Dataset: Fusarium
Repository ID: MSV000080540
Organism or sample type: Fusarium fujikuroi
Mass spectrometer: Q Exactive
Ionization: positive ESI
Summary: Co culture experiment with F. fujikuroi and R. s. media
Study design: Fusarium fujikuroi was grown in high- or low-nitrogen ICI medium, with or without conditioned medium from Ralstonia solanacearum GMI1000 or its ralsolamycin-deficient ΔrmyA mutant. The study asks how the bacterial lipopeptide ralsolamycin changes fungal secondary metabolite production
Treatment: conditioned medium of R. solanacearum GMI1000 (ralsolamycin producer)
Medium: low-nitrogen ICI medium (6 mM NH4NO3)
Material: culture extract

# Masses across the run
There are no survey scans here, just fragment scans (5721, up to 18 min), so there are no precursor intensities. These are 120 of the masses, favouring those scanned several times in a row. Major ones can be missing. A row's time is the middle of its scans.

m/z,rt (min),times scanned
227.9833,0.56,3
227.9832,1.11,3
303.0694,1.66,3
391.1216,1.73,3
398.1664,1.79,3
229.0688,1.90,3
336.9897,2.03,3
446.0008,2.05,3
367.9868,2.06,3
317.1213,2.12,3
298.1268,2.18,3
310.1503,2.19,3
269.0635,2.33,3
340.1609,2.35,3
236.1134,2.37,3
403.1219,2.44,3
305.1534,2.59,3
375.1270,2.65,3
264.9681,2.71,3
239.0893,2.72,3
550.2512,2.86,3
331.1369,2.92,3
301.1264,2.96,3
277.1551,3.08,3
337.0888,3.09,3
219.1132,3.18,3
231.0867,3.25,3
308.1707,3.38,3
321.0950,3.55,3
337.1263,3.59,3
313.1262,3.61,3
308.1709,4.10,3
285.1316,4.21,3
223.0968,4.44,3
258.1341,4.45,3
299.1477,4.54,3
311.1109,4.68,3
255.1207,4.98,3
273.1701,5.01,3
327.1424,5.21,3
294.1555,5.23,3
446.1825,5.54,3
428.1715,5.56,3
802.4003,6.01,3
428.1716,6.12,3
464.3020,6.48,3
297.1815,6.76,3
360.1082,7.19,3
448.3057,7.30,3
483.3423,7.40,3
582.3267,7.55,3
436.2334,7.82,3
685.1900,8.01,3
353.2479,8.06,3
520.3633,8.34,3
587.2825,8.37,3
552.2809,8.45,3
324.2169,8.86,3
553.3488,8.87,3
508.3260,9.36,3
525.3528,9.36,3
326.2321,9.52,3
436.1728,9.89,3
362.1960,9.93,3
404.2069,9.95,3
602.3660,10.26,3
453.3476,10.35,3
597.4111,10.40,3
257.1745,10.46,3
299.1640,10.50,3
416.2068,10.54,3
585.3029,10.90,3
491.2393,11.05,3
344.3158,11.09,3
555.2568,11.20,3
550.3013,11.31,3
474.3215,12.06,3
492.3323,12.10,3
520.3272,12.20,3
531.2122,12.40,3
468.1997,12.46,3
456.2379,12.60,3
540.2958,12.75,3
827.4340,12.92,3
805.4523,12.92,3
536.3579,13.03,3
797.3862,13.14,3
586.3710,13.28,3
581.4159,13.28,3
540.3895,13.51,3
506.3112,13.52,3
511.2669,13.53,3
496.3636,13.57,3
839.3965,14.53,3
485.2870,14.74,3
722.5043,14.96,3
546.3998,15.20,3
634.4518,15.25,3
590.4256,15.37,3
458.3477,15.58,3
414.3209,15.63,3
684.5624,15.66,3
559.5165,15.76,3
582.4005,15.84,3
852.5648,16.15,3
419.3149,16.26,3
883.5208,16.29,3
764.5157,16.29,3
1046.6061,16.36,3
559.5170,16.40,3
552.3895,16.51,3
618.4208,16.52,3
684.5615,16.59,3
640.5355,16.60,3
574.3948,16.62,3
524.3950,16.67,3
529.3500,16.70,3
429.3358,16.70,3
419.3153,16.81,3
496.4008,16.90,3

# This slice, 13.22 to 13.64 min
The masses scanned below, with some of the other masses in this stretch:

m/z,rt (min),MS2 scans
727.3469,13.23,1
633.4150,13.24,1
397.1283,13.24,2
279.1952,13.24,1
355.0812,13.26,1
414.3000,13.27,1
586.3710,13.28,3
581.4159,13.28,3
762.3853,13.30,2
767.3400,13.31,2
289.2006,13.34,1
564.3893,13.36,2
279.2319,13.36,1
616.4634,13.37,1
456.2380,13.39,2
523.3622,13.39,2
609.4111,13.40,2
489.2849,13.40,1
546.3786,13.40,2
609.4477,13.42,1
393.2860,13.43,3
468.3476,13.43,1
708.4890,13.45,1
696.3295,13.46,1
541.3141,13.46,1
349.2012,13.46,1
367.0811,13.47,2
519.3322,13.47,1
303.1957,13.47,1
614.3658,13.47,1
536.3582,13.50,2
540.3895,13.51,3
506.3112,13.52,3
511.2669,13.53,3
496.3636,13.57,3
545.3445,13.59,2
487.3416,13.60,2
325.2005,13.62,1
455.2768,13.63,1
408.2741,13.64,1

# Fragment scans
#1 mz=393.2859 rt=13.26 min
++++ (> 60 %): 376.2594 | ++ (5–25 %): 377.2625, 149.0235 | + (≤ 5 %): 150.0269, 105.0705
Tentative composition C21H37N4O3+. Confidence 0.64.
Candidates for C21H33N3O3 [M+NH4]+, with the chance of each: CC(C)(C)C(=O)Nc1cc(NC(=O)C(C)(C)C)cc(NC(=O)C(C)(C)C)c1 (25%) | other (75%)
Peak formulas, by exact mass: 376.2594 = C21H34N3O3+ (NH3 lost) | 149.0235 = C8H5O3+ | 105.0705 = C8H9+

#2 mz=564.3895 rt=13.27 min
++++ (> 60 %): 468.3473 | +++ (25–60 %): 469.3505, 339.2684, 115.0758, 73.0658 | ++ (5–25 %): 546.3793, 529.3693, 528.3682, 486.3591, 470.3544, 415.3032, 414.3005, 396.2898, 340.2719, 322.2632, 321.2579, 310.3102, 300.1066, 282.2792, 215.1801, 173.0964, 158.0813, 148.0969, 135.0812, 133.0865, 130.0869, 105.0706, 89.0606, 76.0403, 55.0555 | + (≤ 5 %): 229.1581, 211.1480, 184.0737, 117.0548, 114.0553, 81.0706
Ion C32H54NO7+, likely [M+H]+ of C32H53NO7; structure open. Confidence 0.95. Class: Steroids and steroid derivatives.
Peak formulas, by exact mass: 546.3793 = C32H52NO6+ (H2O lost) | 528.3682 = C32H50NO5+ (2 H2O lost) | 486.3591 = C30H48NO4+ (C2H6O3 lost) | 468.3473 = C30H46NO3+ | 414.3005 = C26H40NO3+ | 339.2684 = C24H35O+ | 310.3102 = C20H40NO+ | 282.2792 = C18H36NO+ | 215.1801 = C16H23+ | 211.1480 = C16H19+ | 173.0964 = C12H13O+ | 158.0813 = C7H12NO3+ | 148.0969 = C6H14NO3+ | 135.0812 = C9H11O+ | 130.0869 = C6H12NO2+ | 117.0548 = C5H9O3+ | 115.0758 = C6H11O2+ | 114.0553 = C5H8NO2+ | 105.0706 = C8H9+ | 81.0706 = C6H9+ | 76.0403 = C2H6NO2+ | 73.0658 = C4H9O+

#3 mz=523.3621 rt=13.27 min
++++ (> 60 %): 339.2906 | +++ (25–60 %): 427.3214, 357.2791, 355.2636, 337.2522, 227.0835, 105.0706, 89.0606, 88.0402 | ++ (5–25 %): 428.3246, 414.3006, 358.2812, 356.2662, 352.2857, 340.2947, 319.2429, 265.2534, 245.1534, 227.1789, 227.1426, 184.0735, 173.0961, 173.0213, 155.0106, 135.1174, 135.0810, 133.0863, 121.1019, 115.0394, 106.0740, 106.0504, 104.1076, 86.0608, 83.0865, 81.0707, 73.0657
Ion C30H51O7+, likely [M+H]+ of C30H50O7; structure open. Confidence 0.80. Class: Steroids and steroid derivatives. This scan alone may not settle the call.
Peak formulas, by exact mass: 427.3214 = C28H43O3+ | 357.2791 = C24H37O2+ | 339.2906 = C21H39O3+ | 265.2534 = C18H33O+ | 245.1534 = C16H21O2+ | 227.1789 = C17H23+ | 227.1426 = C16H19O+ | 173.0961 = C12H13O+ | 135.1174 = C10H15+ | 135.0810 = C9H11O+ | 121.1019 = C9H13+ | 115.0394 = C5H7O3+ | 105.0706 = C8H9+ | 83.0865 = C6H11+ | 81.0707 = C6H9+ | 73.0657 = C4H9O+

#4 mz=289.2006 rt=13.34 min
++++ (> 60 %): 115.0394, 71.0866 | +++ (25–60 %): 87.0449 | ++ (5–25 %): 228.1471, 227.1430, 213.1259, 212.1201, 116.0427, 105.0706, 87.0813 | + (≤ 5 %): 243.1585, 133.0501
Ion C15H29O5+, likely [M+H]+ of C15H28O5; structure open. Confidence 0.72.
Candidates for C15H28O5 [M+H]+, with the chance of each: CC(C)(C)COC(=O)CCCC(=O)OCOC(C)(C)C (15%) | 2,3-dihexanoyl-glycerol, CCCCCC(=O)OCC(CO)OC(=O)CCCCC (7%) | 2-(2-ethylhexoxy)ethyl 2-acetyloxypropanoate, CCCCC(CC)COCCOC(=O)C(C)OC(C)=O (4%) | other (74%)
Peak formulas, by exact mass: 133.0501 = C5H9O4+ | 115.0394 = C5H7O3+ | 105.0706 = C8H9+ | 87.0813 = C5H11O+ | 87.0449 = C4H7O2+ | 71.0866 = C5H11+

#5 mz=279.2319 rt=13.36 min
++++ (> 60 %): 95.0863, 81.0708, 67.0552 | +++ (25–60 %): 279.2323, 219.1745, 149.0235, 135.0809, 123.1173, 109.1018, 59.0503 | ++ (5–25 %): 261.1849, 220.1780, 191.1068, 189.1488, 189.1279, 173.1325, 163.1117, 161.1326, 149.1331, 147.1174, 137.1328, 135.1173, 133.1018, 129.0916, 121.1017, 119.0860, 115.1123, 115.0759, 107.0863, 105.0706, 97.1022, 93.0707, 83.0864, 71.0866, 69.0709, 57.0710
The ion is C18H31O2+. Confidence 1.00.
Peak formulas, by exact mass: 279.2323 = precursor | 219.1745 = C15H23O+ (C3H8O lost) | 163.1117 = C11H15O+ | 161.1326 = C12H17+ | 149.1331 = C11H17+ | 147.1174 = C11H15+ | 137.1328 = C10H17+ | 135.1173 = C10H15+ | 135.0809 = C9H11O+ | 133.1018 = C10H13+ | 129.0916 = C7H13O2+ | 123.1173 = C9H15+ | 121.1017 = C9H13+ | 119.0860 = C9H11+ | 115.1123 = C7H15O+ | 115.0759 = C6H11O2+ | 109.1018 = C8H13+ | 107.0863 = C8H11+ | 105.0706 = C8H9+ | 97.1022 = C7H13+ | 95.0863 = C7H11+ | 93.0707 = C7H9+ | 83.0864 = C6H11+ | 81.0708 = C6H9+ | 71.0866 = C5H11+ | 69.0709 = C5H9+ | 67.0552 = C5H7+ | 59.0503 = C3H7O+ | 57.0710 = C4H9+

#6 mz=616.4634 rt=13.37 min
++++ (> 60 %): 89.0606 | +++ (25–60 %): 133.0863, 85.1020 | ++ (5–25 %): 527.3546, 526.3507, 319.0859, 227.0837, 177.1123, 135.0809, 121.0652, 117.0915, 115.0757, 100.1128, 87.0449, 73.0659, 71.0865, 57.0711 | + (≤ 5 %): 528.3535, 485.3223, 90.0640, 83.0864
Ion C30H66NO11+, likely [M+NH4]+ of C30H62O11; structure open. Confidence 0.95. Class: Organooxygen compounds.
Candidates for C30H62O11 [M+NH4]+, with the chance of each: CCCCCCCCCCOCCOCCOCCOCCOCCOCCOCCOCCOCCOCCO (46%) | other (54%)
Peak formulas, by exact mass: 177.1123 = C8H17O4+ | 135.0809 = C9H11O+ | 133.0863 = C6H13O3+ | 121.0652 = C8H9O+ | 117.0915 = C6H13O2+ | 115.0757 = C6H11O2+ | 89.0606 = C4H9O2+ | 87.0449 = C4H7O2+ | 85.1020 = C6H13+ | 83.0864 = C6H11+ | 73.0659 = C4H9O+ | 71.0865 = C5H11+

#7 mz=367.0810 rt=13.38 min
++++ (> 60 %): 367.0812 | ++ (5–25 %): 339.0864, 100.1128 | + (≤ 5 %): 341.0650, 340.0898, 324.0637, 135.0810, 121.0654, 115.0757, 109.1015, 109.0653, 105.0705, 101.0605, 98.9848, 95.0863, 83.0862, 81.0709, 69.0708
Tentative composition C20H15O7+.

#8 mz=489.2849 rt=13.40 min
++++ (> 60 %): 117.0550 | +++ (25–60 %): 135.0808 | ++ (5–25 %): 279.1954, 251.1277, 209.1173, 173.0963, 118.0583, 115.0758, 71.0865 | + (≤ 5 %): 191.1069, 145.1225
The ion is C28H41O7+. Another ion of the same compound would help confirm this. Confidence 0.90.
Peak formulas, by exact mass: 279.1954 = C17H27O3+ | 251.1277 = C14H19O4+ | 209.1173 = C12H17O3+ | 191.1069 = C12H15O2+ | 173.0963 = C12H13O+ | 145.1225 = C8H17O2+ | 135.0808 = C9H11O+ | 117.0550 = C5H9O3+ | 115.0758 = C6H11O2+ | 71.0865 = C5H11+

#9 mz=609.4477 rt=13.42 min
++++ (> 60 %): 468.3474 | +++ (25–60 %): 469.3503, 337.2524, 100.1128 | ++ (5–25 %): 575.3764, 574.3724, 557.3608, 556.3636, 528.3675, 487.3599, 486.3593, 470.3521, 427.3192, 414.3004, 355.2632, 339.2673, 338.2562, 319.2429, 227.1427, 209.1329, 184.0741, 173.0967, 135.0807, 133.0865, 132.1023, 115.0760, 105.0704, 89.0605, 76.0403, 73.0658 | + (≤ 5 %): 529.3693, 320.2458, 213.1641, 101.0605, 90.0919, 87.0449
Ion C34H61N2O7+, likely [M+NH4]+ of C34H57NO7; structure open. Confidence 0.80. Class: Steroids and steroid derivatives.
Candidates for C34H57NO7 [M+NH4]+, with the chance of each: CCCC(=O)OC1CCC2(C)C(C1)CC(O)C1C2CC(O)C2(C)C(C(C)CCC(=O)NC(CC(C)C)C(=O)O)CCC12 (in silico) (20%) | other (80%)
Peak formulas, by exact mass: 528.3675 = C32H50NO5+ | 468.3474 = C27H48O6+• | 427.3192 = C23H43N2O5+ | 319.2429 = C24H31+ | 227.1427 = C16H19O+ | 213.1641 = C16H21+ | 209.1329 = C16H17+ | 173.0967 = C12H13O+ | 135.0807 = C9H11O+ | 132.1023 = C6H14NO2+ | 115.0760 = C6H11O2+ | 105.0704 = C8H9+ | 101.0605 = C5H9O2+ | 100.1128 = C6H14N+ | 90.0919 = C4H12NO+ | 87.0449 = C4H7O2+ | 76.0403 = C2H6NO2+ | 73.0658 = C4H9O+

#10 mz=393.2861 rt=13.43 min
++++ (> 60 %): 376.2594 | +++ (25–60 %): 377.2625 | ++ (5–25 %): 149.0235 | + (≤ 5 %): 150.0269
Tentative composition C21H37N4O3+. Confidence 0.64.
Candidates for C21H33N3O3 [M+NH4]+, with the chance of each: CC(C)(C)C(=O)Nc1cc(NC(=O)C(C)(C)C)cc(NC(=O)C(C)(C)C)c1 (25%) | other (75%)
Peak formulas, by exact mass: 376.2594 = C21H34N3O3+ (NH3 lost) | 149.0235 = C8H5O3+

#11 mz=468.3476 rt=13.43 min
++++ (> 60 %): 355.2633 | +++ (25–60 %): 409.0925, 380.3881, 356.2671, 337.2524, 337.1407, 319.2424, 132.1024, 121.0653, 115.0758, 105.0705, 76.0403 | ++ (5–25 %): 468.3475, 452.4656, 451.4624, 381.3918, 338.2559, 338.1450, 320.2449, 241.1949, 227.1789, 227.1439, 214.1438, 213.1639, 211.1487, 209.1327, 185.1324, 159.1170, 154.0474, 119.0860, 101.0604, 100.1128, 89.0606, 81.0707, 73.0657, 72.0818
Candidate ion formulas, none certain: C30H46NO3+, score 0.52. Assuming C30H46NO3+: peaks explained: 355.2633 C24H35O2+, 337.2524 C24H33O+, 319.2424 C24H31+, 241.1949 C18H25+, 227.1439 C16H19O+, 214.1438 C11H20NO3+, 213.1639 C16H21+, 211.1487 C16H19+, 209.1327 C16H17+, 185.1324 C14H17+, 159.1170 C12H15+, 132.1024 C6H14NO2+, 121.0653 C8H9O+, 119.0860 C9H11+, 115.0758 C6H11O2+, 105.0705 C8H9+, 101.0604 C5H9O2+, 100.1128 C6H14N+, 81.0707 C6H9+, 76.0403 C2H6NO2+, 73.0657 C4H9O+, 72.0818 C4H10N+. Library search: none.

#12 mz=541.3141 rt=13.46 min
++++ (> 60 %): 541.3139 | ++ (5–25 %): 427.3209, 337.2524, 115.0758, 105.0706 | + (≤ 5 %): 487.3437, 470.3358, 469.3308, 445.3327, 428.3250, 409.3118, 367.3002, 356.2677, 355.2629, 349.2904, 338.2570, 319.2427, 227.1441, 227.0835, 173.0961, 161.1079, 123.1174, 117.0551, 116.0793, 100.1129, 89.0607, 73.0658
Ion C30H46NaO7+, likely [M+Na]+ of C30H46O7; structure open. Confidence 0.92. Class: Benzene and substituted derivatives. Another ion of the same compound would help confirm this.
Peak formulas, by exact mass: 541.3139 = precursor | 445.3327 = C28H45O4+ (C2HNaO3 lost) | 409.3118 = C28H41O2+ | 367.3002 = C26H39O+ | 349.2904 = C26H37+ | 319.2427 = C24H31+ | 227.1441 = C16H19O+ | 173.0961 = C12H13O+ | 123.1174 = C9H15+ | 117.0551 = C5H9O3+ | 115.0758 = C6H11O2+ | 105.0706 = C8H9+ | 73.0658 = C4H9O+

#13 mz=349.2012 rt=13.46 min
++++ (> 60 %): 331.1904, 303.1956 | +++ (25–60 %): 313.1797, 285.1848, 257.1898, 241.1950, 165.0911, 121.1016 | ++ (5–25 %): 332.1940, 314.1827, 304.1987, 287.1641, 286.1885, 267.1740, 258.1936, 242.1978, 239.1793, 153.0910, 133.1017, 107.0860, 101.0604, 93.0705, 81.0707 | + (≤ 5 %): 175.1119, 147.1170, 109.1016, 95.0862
Ion C20H29O5+, likely [M+H]+ of C20H28O5; structure open. Confidence 0.93.
Candidates for C20H28O5 [M+H]+, with the chance of each: Gibberellin A53, C=C1CC23CC1(O)CCC2C1(C)CCCC(C)(C(=O)O)C1C3C(=O)O (9%) | C=C1CC23CC1CCC2C1(CO)CCCC(C)(C(=O)O)C1C3C(=O)O (7%) | C=C1CC2(C=O)CC1CCC2C1(C)CCCC(C)(C(=O)O)C1C(=O)O (3%) | other (81%)
Peak formulas, by exact mass: 331.1904 = C20H27O4+ (H2O lost) | 313.1797 = C20H25O3+ (2 H2O lost) | 303.1956 = C19H27O3+ (CH2O2 lost) | 287.1641 = C18H23O3+ (C2H6O2 lost) | 285.1848 = C19H25O2+ (CH2O2 + H2O lost) | 267.1740 = C19H23O+ | 257.1898 = C18H25O+ (C2H4O4 lost) | 241.1950 = C18H25+ | 239.1793 = C18H23+ | 175.1119 = C12H15O+ | 165.0911 = C10H13O2+ | 153.0910 = C9H13O2+ | 147.1170 = C11H15+ | 133.1017 = C10H13+ | 121.1016 = C9H13+ | 109.1016 = C8H13+ | 107.0860 = C8H11+ | 101.0604 = C5H9O2+ | 95.0862 = C7H11+ | 93.0705 = C7H9+ | 81.0707 = C6H9+

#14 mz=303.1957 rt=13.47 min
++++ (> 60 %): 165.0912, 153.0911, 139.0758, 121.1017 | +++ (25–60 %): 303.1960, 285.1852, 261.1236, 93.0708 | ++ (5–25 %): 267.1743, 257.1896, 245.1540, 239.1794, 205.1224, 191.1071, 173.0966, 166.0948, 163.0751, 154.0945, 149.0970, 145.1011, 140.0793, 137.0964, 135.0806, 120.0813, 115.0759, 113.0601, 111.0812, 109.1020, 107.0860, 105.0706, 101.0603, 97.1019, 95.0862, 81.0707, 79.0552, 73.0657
Formula only (level 4): ion C19H27O3+; adduct uncertain.
Peak formulas, by exact mass: 303.1960 = precursor | 285.1852 = C19H25O2+ (H2O lost) | 267.1743 = C19H23O+ (2 H2O lost) | 257.1896 = C18H25O+ (CH2O2 lost) | 245.1540 = C16H21O2+ (C3H6O lost) | 239.1794 = C18H23+ (CH2O2 + H2O lost) | 205.1224 = C13H17O2+ (C6H10O lost) | 191.1071 = C12H15O2+ | 173.0966 = C12H13O+ | 165.0912 = C10H13O2+ | 163.0751 = C10H11O2+ | 153.0911 = C9H13O2+ | 149.0970 = C10H13O+ | 145.1011 = C11H13+ | 139.0758 = C8H11O2+ | 137.0964 = C9H13O+ | 135.0806 = C9H11O+ | 121.1017 = C9H13+ | 115.0759 = C6H11O2+ | 113.0601 = C6H9O2+ | 111.0812 = C7H11O+ | 109.1020 = C8H13+ | 107.0860 = C8H11+ | 105.0706 = C8H9+ | 101.0603 = C5H9O2+ | 97.1019 = C7H13+ | 95.0862 = C7H11+ | 93.0708 = C7H9+ | 81.0707 = C6H9+ | 79.0552 = C6H7+ | 73.0657 = C4H9O+

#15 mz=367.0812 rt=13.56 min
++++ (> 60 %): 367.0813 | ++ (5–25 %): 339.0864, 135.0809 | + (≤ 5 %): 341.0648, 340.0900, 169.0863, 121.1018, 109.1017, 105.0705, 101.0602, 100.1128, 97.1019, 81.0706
Tentative composition C20H15O7+. Confidence 0.69.
Peak formulas, by exact mass: 367.0813 = precursor | 341.0648 = C18H13O7+ (C2H2 lost) | 339.0864 = C19H15O6+ (CO lost) | 105.0705 = C8H9+

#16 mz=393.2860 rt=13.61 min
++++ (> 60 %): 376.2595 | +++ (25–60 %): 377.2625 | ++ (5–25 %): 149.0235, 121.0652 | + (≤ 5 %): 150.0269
Tentative composition C21H37N4O3+. Confidence 0.64.
Candidates for C21H33N3O3 [M+NH4]+, with the chance of each: CC(C)(C)C(=O)Nc1cc(NC(=O)C(C)(C)C)cc(NC(=O)C(C)(C)C)c1 (25%) | other (75%)
Peak formulas, by exact mass: 376.2595 = C21H34N3O3+ (NH3 lost) | 149.0235 = C8H5O3+ | 121.0652 = C8H9O+

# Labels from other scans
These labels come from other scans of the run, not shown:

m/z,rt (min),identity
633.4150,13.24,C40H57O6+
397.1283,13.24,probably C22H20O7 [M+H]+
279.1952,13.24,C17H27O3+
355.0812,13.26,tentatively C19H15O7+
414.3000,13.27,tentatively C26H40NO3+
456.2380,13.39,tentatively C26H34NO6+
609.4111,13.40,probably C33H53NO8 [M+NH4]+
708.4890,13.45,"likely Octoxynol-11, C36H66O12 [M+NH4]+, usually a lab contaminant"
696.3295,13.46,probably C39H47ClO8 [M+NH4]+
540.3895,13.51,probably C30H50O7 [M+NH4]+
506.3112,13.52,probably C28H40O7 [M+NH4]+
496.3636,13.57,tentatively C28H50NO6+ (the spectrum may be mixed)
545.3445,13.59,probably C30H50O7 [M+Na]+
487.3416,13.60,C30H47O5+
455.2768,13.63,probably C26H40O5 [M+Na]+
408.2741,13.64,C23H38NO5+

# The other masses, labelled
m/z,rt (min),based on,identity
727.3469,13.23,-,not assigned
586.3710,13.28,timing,probably [M+Na]+ of the molecule that gives 564.3893 (C32H53NO7)
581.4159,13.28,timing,probably [M+NH4]+ of the molecule that gives 564.3893 (C32H53NO7)
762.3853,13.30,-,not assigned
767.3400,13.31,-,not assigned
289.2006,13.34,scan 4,probably C15H28O5 [M+H]+
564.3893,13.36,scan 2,probably C32H53NO7 [M+H]+
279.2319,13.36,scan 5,C18H31O2+
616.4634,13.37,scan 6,probably C30H62O11 [M+NH4]+
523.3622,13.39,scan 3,probably C30H50O7 [M+H]+
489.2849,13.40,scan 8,probably C28H41O7+
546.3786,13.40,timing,probably [M+H-H2O]+ of the molecule that gives 564.3893 (C32H53NO7)
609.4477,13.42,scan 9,probably C34H57NO7 [M+NH4]+
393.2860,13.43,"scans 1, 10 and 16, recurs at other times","tentatively C21H37N4O3+ (perhaps background, or a peak's tail)"
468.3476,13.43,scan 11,not assigned
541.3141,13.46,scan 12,probably C30H46O7 [M+Na]+
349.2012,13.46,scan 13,probably C20H28O5 [M+H]+
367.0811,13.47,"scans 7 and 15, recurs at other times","tentatively C20H15O7+ (perhaps background, or a peak's tail)"
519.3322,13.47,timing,probably [M+H]+ of the molecule that gives 541.3141 (C30H46O7)
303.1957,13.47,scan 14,C19H27O3+
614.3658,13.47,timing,probably [M+Na]+ of the molecule that gives 609.4111 (C33H53NO8)
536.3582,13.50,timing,probably [M+NH4]+ of the molecule that gives 541.3141 (C30H46O7)
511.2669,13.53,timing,probably [M+Na]+ of the molecule that gives 506.3112 (C28H40O7)
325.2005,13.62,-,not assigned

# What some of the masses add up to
- At 13.36 min, 4 masses probably come from one molecule, C32H53NO7: 564.3893 [M+H]+, 586.3710 [M+Na]+, 581.4159 [M+NH4]+ and 546.3786 [M+H-H2O]+.
- At 13.40 min, 2 masses probably come from one molecule, C33H53NO8: 609.4111 [M+NH4]+ and 614.3658 [M+Na]+.
- At 13.46 min, 3 masses probably come from one molecule, C30H46O7: 541.3141 [M+Na]+, 519.3322 [M+H]+ and 536.3582 [M+NH4]+.
- At 13.52 min, 2 masses probably come from one molecule, C28H40O7: 506.3112 [M+NH4]+ and 511.2669 [M+Na]+.